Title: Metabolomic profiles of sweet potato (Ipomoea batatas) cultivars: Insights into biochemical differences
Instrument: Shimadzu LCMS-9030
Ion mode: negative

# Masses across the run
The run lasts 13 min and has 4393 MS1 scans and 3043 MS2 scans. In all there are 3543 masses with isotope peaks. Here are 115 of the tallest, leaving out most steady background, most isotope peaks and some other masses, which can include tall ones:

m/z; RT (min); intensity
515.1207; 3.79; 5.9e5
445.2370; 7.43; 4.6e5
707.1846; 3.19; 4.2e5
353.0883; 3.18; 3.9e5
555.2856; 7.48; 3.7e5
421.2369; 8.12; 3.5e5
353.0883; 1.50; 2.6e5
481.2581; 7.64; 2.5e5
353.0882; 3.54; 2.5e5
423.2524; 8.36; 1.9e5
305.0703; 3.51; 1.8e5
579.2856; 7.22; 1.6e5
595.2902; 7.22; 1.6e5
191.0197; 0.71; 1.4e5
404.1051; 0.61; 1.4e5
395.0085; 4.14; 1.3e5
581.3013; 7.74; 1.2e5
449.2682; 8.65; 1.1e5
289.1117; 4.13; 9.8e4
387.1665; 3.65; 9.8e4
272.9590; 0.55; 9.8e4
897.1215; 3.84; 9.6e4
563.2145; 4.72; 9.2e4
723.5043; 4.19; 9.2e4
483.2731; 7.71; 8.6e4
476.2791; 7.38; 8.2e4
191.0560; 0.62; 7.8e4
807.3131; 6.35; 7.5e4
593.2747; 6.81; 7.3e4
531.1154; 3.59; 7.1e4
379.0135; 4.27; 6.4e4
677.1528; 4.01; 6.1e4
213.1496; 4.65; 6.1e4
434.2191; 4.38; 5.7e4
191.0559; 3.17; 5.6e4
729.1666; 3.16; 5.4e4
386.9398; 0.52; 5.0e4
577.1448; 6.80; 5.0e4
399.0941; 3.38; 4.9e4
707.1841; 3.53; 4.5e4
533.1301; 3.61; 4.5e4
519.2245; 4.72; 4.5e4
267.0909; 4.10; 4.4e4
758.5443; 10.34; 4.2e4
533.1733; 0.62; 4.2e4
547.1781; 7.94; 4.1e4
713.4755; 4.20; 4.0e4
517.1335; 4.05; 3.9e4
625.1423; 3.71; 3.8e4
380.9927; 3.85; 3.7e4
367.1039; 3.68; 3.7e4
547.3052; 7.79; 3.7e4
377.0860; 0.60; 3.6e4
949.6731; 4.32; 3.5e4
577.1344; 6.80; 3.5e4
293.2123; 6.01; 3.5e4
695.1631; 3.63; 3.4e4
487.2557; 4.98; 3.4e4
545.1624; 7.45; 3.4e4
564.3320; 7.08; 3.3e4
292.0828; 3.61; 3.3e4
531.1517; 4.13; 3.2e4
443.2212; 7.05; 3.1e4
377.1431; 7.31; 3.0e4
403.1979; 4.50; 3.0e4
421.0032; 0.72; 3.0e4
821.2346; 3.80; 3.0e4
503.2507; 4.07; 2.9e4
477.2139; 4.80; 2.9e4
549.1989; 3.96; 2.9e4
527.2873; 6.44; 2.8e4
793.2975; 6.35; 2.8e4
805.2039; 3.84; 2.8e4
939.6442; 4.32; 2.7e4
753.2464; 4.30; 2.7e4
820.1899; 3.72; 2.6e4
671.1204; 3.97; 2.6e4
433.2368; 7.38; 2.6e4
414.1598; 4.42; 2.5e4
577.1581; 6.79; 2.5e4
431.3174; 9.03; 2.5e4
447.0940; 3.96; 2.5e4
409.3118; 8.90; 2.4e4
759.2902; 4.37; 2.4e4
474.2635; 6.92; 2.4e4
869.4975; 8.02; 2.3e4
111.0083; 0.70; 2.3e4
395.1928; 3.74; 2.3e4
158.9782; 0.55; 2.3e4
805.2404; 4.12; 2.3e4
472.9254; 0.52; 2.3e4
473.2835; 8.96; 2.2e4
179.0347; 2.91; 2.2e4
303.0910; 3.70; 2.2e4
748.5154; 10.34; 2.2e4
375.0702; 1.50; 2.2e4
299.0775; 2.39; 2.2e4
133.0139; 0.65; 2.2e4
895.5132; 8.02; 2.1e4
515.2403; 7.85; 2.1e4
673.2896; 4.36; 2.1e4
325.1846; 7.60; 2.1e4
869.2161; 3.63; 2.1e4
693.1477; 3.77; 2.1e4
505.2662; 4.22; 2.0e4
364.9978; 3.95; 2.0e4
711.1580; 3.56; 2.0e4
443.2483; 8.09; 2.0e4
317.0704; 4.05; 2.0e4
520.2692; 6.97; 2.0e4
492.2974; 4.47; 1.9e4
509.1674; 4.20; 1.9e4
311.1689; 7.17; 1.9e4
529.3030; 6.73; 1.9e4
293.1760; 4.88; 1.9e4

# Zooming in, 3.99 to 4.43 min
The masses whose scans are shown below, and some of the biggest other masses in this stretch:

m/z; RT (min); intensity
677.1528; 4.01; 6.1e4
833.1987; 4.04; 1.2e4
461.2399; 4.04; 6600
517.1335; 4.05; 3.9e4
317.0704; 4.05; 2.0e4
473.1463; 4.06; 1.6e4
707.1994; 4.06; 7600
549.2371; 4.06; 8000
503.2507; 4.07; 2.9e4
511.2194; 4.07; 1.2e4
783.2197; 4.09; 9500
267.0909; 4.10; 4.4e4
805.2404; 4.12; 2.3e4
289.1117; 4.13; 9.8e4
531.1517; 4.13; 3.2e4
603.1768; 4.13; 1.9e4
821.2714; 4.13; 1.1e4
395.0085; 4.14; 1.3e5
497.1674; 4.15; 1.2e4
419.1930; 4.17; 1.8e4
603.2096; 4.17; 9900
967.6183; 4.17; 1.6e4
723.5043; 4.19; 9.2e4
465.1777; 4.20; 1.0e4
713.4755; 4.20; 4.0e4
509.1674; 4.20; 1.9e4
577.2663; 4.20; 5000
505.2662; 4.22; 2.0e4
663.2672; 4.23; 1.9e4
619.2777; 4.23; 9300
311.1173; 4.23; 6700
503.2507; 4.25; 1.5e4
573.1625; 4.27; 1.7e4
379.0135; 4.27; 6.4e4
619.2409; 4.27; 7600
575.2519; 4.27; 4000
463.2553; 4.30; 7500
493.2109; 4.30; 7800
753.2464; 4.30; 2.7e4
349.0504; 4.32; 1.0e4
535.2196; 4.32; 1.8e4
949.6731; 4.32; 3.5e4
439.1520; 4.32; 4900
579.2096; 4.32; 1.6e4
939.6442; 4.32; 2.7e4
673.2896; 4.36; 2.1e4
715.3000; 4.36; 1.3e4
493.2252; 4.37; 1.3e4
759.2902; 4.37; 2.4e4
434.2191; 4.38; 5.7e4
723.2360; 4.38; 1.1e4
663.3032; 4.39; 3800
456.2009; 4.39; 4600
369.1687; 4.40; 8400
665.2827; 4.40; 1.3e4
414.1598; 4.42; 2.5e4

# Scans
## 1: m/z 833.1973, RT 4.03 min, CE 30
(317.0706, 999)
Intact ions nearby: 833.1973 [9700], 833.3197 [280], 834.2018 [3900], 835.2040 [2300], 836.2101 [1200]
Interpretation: Best ion formula, uncertain: C34H41O24-. A better scan would help confirm this.

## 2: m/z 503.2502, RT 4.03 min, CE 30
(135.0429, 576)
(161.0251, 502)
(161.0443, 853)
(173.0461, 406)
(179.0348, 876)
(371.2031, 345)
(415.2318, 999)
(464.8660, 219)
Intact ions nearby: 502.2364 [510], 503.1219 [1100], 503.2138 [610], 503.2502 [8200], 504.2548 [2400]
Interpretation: Best ion formula, uncertain: C24H39O11-. A better scan would help confirm this.
Peak assignments:
161.0251: C9H5O3-
173.0461: C7H9O5-
179.0348: C9H7O4-
415.2318: C21H35O8- loss of C3H4O3

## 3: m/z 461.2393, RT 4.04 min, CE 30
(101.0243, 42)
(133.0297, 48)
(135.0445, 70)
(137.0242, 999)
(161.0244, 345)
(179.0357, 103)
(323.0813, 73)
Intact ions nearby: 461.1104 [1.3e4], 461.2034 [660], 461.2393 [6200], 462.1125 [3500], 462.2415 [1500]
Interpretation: Best ion formula, uncertain: C22H37O10-. This ion alone may not settle the call. The spectrum may be mixed.
Peak assignments:
101.0243: C4H5O3-
133.0297: C8H5O2-
135.0445: C8H7O2-
137.0242: C7H5O3-
161.0244: C9H5O3-
179.0357: C9H7O4-

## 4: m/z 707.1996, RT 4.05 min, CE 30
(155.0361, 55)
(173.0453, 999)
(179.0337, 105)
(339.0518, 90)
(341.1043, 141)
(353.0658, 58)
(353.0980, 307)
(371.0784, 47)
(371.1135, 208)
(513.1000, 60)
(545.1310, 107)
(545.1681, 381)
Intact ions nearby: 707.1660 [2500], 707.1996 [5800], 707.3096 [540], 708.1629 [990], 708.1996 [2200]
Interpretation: Best ion formula, uncertain: C36H35O15-. This ion alone may not settle the call.
Peak assignments:
173.0453: C7H9O5-
339.0518: C18H11O7-
353.0658: C19H13O7-
371.0784: C19H15O8-
371.1135: C20H19O7-
545.1310: C26H25O13-
545.1681: C27H29O12-

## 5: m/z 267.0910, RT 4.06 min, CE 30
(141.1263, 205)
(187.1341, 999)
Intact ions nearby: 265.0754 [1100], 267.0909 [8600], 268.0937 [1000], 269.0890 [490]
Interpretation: Likely formula C10H20O6S ([M-H]-, ion C10H19O6S-).
Peak assignments:
187.1341: C10H19O3- loss of SO3

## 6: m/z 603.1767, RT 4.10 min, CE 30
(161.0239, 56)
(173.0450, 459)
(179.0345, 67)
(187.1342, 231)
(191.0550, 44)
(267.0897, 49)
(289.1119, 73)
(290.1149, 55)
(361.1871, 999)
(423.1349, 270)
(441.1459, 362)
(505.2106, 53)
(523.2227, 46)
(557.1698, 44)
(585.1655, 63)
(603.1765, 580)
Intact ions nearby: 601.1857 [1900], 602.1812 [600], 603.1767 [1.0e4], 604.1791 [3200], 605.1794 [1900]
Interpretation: Likely formula C26H36O14S ([M-H]-, ion C26H35O14S-).
Peak assignments:
161.0239: C9H5O3-
173.0450: C7H9O5-
179.0345: C9H7O4-
187.1342: C10H19O3-
191.0550: C7H11O6-
267.0897: C10H19O6S-
289.1119: C13H21O5S-
361.1871: C17H29O8-
557.1698: C25H33O12S- loss of CH2O2
585.1655: C26H33O13S- loss of H2O
603.1765: precursor

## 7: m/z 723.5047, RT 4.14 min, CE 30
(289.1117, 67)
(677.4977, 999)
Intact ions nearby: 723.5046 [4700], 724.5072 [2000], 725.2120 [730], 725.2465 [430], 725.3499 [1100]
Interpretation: Precursor loses CH2O2 to 677.4977.

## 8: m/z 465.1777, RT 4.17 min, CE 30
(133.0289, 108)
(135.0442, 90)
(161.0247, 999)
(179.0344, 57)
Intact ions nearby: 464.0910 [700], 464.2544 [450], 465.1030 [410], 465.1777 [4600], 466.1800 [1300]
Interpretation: Likely formula C23H30O10 ([M-H]-, ion C23H29O10-).
Peak assignments:
133.0289: C8H5O2-
135.0442: C8H7O2-
161.0247: C9H5O3-
179.0344: C9H7O4-

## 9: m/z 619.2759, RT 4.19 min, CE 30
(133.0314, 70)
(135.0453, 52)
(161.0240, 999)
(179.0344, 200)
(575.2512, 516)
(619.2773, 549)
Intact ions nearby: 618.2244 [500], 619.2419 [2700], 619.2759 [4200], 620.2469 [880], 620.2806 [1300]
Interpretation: Likely formula C32H44O12 ([M-H]-, ion C32H43O12-).
Peak assignments:
135.0453: C8H7O2-
161.0240: C9H5O3-
179.0344: C9H7O4-
575.2512: C30H39O11- loss of C2H4O
619.2773: precursor

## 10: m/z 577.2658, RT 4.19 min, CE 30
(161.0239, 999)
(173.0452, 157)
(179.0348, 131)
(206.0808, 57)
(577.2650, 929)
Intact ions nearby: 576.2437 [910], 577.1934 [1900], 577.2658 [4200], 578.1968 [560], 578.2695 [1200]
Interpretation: Likely formula C30H42O11 ([M-H]-, ion C30H41O11-).
Peak assignments:
161.0239: C9H5O3-
173.0452: C7H9O5-
179.0348: C9H7O4-
577.2650: precursor

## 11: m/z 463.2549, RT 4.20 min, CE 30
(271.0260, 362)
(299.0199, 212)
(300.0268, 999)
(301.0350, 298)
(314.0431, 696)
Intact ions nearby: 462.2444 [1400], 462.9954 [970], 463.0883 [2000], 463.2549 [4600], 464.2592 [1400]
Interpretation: Best ion formula, uncertain: C22H39O10-. A better scan would help confirm this. Much of the strong signal is not assigned to this ion.

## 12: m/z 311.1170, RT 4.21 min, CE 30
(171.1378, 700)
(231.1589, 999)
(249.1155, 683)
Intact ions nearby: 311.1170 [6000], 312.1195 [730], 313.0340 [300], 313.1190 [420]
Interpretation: Likely formula C12H24O7S ([M-H]-, ion C12H23O7S-).
Peak assignments:
171.1378: C10H19O2-
231.1589: C12H23O4- loss of SO3
249.1155: C11H21O4S- loss of CH2O3
Structure candidates for C12H24O7S [M-H]-, most likely first:
CC(CCCCCCCC(O)CC(=O)O)OS(=O)(=O)O (in silico) (0.14)
CC(C)CCCC(CCC(O)CC(=O)O)OS(=O)(=O)O (in silico) (0.03)
not listed (0.83)

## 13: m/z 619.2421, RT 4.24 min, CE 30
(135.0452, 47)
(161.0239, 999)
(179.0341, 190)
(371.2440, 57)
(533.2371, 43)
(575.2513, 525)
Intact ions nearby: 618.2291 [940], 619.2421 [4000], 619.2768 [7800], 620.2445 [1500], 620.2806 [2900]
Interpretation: Best ion formula, uncertain: C31H39O13-. The spectrum may be mixed.
Peak assignments:
135.0452: C8H7O2-
161.0239: C9H5O3-
179.0341: C9H7O4-
533.2371: C28H37O10- loss of C3H2O3
575.2513: C30H39O11- loss of CO2

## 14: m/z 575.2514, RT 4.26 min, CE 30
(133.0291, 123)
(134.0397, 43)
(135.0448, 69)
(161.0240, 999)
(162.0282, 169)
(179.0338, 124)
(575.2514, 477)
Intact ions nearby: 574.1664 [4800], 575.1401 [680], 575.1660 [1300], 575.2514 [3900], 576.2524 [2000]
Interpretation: Likely formula C30H40O11 ([M-H]-, ion C30H39O11-).
Peak assignments:
133.0291: C8H5O2-
135.0448: C8H7O2-
161.0240: C9H5O3-
179.0338: C9H7O4-
575.2514: precursor

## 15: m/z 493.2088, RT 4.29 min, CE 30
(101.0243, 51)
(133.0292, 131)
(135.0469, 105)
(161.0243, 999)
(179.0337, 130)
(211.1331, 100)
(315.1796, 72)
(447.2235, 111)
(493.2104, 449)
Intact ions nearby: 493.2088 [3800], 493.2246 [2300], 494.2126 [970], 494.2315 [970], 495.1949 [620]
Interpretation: Likely formula C25H34O10 ([M-H]-, ion C25H33O10-).
Peak assignments:
101.0243: C4H5O3-
133.0292: C8H5O2-
161.0243: C9H5O3-
211.1331: C12H19O3-
315.1796: C16H27O6-
493.2104: precursor

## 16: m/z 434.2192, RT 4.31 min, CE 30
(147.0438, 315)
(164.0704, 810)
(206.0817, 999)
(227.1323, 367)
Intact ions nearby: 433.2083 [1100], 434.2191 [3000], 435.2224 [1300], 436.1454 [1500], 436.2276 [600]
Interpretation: Best ion formula, uncertain: C23H32NO7-.

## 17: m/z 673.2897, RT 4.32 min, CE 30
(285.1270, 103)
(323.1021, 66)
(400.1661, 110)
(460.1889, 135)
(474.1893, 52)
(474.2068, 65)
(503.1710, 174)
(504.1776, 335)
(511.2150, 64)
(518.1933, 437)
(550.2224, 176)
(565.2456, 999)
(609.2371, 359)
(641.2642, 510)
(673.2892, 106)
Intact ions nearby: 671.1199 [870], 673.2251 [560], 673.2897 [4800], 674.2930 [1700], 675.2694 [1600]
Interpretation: Likely formula C36H42N4O9 ([M-H]-, ion C36H41N4O9-).
Peak assignments:
323.1021: C18H15N2O4-
400.1661: C24H22N3O3-
474.2068: C32H28NO3-
503.1710: C29H27O8-
504.1776: C27H26N3O7-
518.1933: C28H28N3O7-
550.2224: C34H32NO6-
609.2371: C34H33N4O7-
673.2892: precursor

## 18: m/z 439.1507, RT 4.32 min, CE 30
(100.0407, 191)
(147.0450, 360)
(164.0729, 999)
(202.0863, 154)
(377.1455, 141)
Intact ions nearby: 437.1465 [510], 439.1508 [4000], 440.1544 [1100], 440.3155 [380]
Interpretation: Tentative formulas, best first: C24H24FN2O3S- 0.68. The first would be C24H25FN2O3S as [M-H]-. Under C24H24FN2O3S-: peaks explained: 202.0863 C12H12NO2-, 164.0729 C6H11FNO3-, 147.0450 C9H7O2-, 100.0407 C4H6NO2-.

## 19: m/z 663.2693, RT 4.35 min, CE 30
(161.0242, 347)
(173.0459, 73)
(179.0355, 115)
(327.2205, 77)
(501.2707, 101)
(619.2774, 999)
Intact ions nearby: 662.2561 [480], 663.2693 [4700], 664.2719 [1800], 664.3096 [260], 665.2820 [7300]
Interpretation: Best ion formula, uncertain: C33H43O14-.
Peak assignments:
161.0242: C9H5O3-
173.0459: C7H9O5-
179.0355: C9H7O4-
619.2774: C32H43O12- loss of CO2

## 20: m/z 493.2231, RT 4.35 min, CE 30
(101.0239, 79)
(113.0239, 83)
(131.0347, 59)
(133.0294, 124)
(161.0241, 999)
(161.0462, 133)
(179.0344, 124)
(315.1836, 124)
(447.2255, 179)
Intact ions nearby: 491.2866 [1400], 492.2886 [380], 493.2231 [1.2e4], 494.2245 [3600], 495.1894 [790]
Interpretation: Fragments with one fitting formula: 113.0239 C5H5O3-, 101.0239 C4H5O3-.

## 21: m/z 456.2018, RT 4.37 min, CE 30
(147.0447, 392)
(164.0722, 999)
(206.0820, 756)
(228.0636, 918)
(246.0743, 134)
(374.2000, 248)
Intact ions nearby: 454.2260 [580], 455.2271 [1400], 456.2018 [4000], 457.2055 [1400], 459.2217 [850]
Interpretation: Likely formula C23H33NO7 ([M+Na-2H]-, ion C23H31NNaO7-). This ion alone may not settle the call.
Peak assignments:
147.0447: C9H7O2-
164.0722: C9H10NO2-
206.0820: C11H12NO3-
228.0636: C11H11NNaO3-
246.0743: C11H13NNaO4-

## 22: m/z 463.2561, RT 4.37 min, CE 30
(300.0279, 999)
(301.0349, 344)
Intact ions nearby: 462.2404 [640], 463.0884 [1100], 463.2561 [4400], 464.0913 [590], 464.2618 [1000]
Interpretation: Best ion formula, uncertain: C22H39O10-. A better scan would help confirm this. Much of the strong signal is not assigned to this ion.

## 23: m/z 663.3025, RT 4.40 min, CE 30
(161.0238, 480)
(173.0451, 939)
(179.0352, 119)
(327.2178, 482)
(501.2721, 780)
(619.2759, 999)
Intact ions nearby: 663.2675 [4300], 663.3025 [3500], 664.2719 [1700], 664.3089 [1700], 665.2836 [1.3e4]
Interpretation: Likely formula C34H48O13 ([M-H]-, ion C34H47O13-). The spectrum may be mixed.
Peak assignments:
161.0238: C9H5O3-
173.0451: C7H9O5-
179.0352: C9H7O4-
327.2178: C18H31O5-
501.2721: C25H41O10-
619.2759: C32H43O12- loss of C2H4O

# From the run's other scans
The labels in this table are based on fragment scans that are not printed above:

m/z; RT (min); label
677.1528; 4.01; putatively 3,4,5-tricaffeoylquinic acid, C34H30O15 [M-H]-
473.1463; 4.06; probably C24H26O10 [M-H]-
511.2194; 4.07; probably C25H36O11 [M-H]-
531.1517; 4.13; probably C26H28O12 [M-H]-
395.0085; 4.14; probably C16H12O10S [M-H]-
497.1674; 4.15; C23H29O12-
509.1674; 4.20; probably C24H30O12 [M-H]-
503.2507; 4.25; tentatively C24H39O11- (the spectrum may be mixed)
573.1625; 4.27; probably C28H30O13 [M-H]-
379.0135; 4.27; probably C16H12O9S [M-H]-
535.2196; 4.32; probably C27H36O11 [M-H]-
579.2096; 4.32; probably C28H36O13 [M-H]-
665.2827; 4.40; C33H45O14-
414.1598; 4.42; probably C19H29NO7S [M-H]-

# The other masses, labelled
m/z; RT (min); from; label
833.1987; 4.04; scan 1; tentatively C34H41O24-
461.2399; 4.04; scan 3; tentatively C22H37O10- (the spectrum may be mixed)
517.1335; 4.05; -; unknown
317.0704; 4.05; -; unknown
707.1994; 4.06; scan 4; tentatively C36H35O15-
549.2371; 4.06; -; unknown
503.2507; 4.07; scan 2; tentatively C24H39O11-
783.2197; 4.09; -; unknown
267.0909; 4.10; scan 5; probably C10H20O6S [M-H]-
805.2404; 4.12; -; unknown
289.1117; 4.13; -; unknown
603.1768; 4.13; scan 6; probably C26H36O14S [M-H]-
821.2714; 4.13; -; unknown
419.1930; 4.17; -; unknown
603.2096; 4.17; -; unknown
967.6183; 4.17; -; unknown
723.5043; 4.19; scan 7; unknown
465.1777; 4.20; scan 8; probably C23H30O10 [M-H]-
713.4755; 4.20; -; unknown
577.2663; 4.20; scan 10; probably C30H42O11 [M-H]-
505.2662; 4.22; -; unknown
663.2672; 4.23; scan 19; tentatively C33H43O14-
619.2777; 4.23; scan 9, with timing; C32H43O12-, probably an in-source fragment of the molecule that gives 663.2672 (tentatively C33H43O14-)
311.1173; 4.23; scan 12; probably C12H24O7S [M-H]-
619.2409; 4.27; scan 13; tentatively C31H39O13- (the spectrum may be mixed)
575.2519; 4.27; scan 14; probably C30H40O11 [M-H]-
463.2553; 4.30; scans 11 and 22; tentatively C22H39O10- (the spectrum may be mixed)
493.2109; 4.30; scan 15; probably C25H34O10 [M-H]-
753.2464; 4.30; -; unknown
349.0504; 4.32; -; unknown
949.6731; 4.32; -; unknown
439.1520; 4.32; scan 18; unknown
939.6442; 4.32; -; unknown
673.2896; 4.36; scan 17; probably C36H42N4O9 [M-H]-
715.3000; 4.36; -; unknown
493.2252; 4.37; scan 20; unknown
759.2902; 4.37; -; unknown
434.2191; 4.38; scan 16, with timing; probably [M-H]- of the molecule that gives 456.2009 (C23H33NO7)
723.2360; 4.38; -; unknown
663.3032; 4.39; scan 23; probably C34H48O13 [M-H]- (the spectrum may be mixed)
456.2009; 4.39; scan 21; probably C23H33NO7 [M+Na-2H]-
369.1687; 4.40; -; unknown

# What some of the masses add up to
- At 4.39 min, 2 masses probably come from one molecule, C23H33NO7: 456.2009 [M+Na-2H]- and 434.2191 [M-H]-.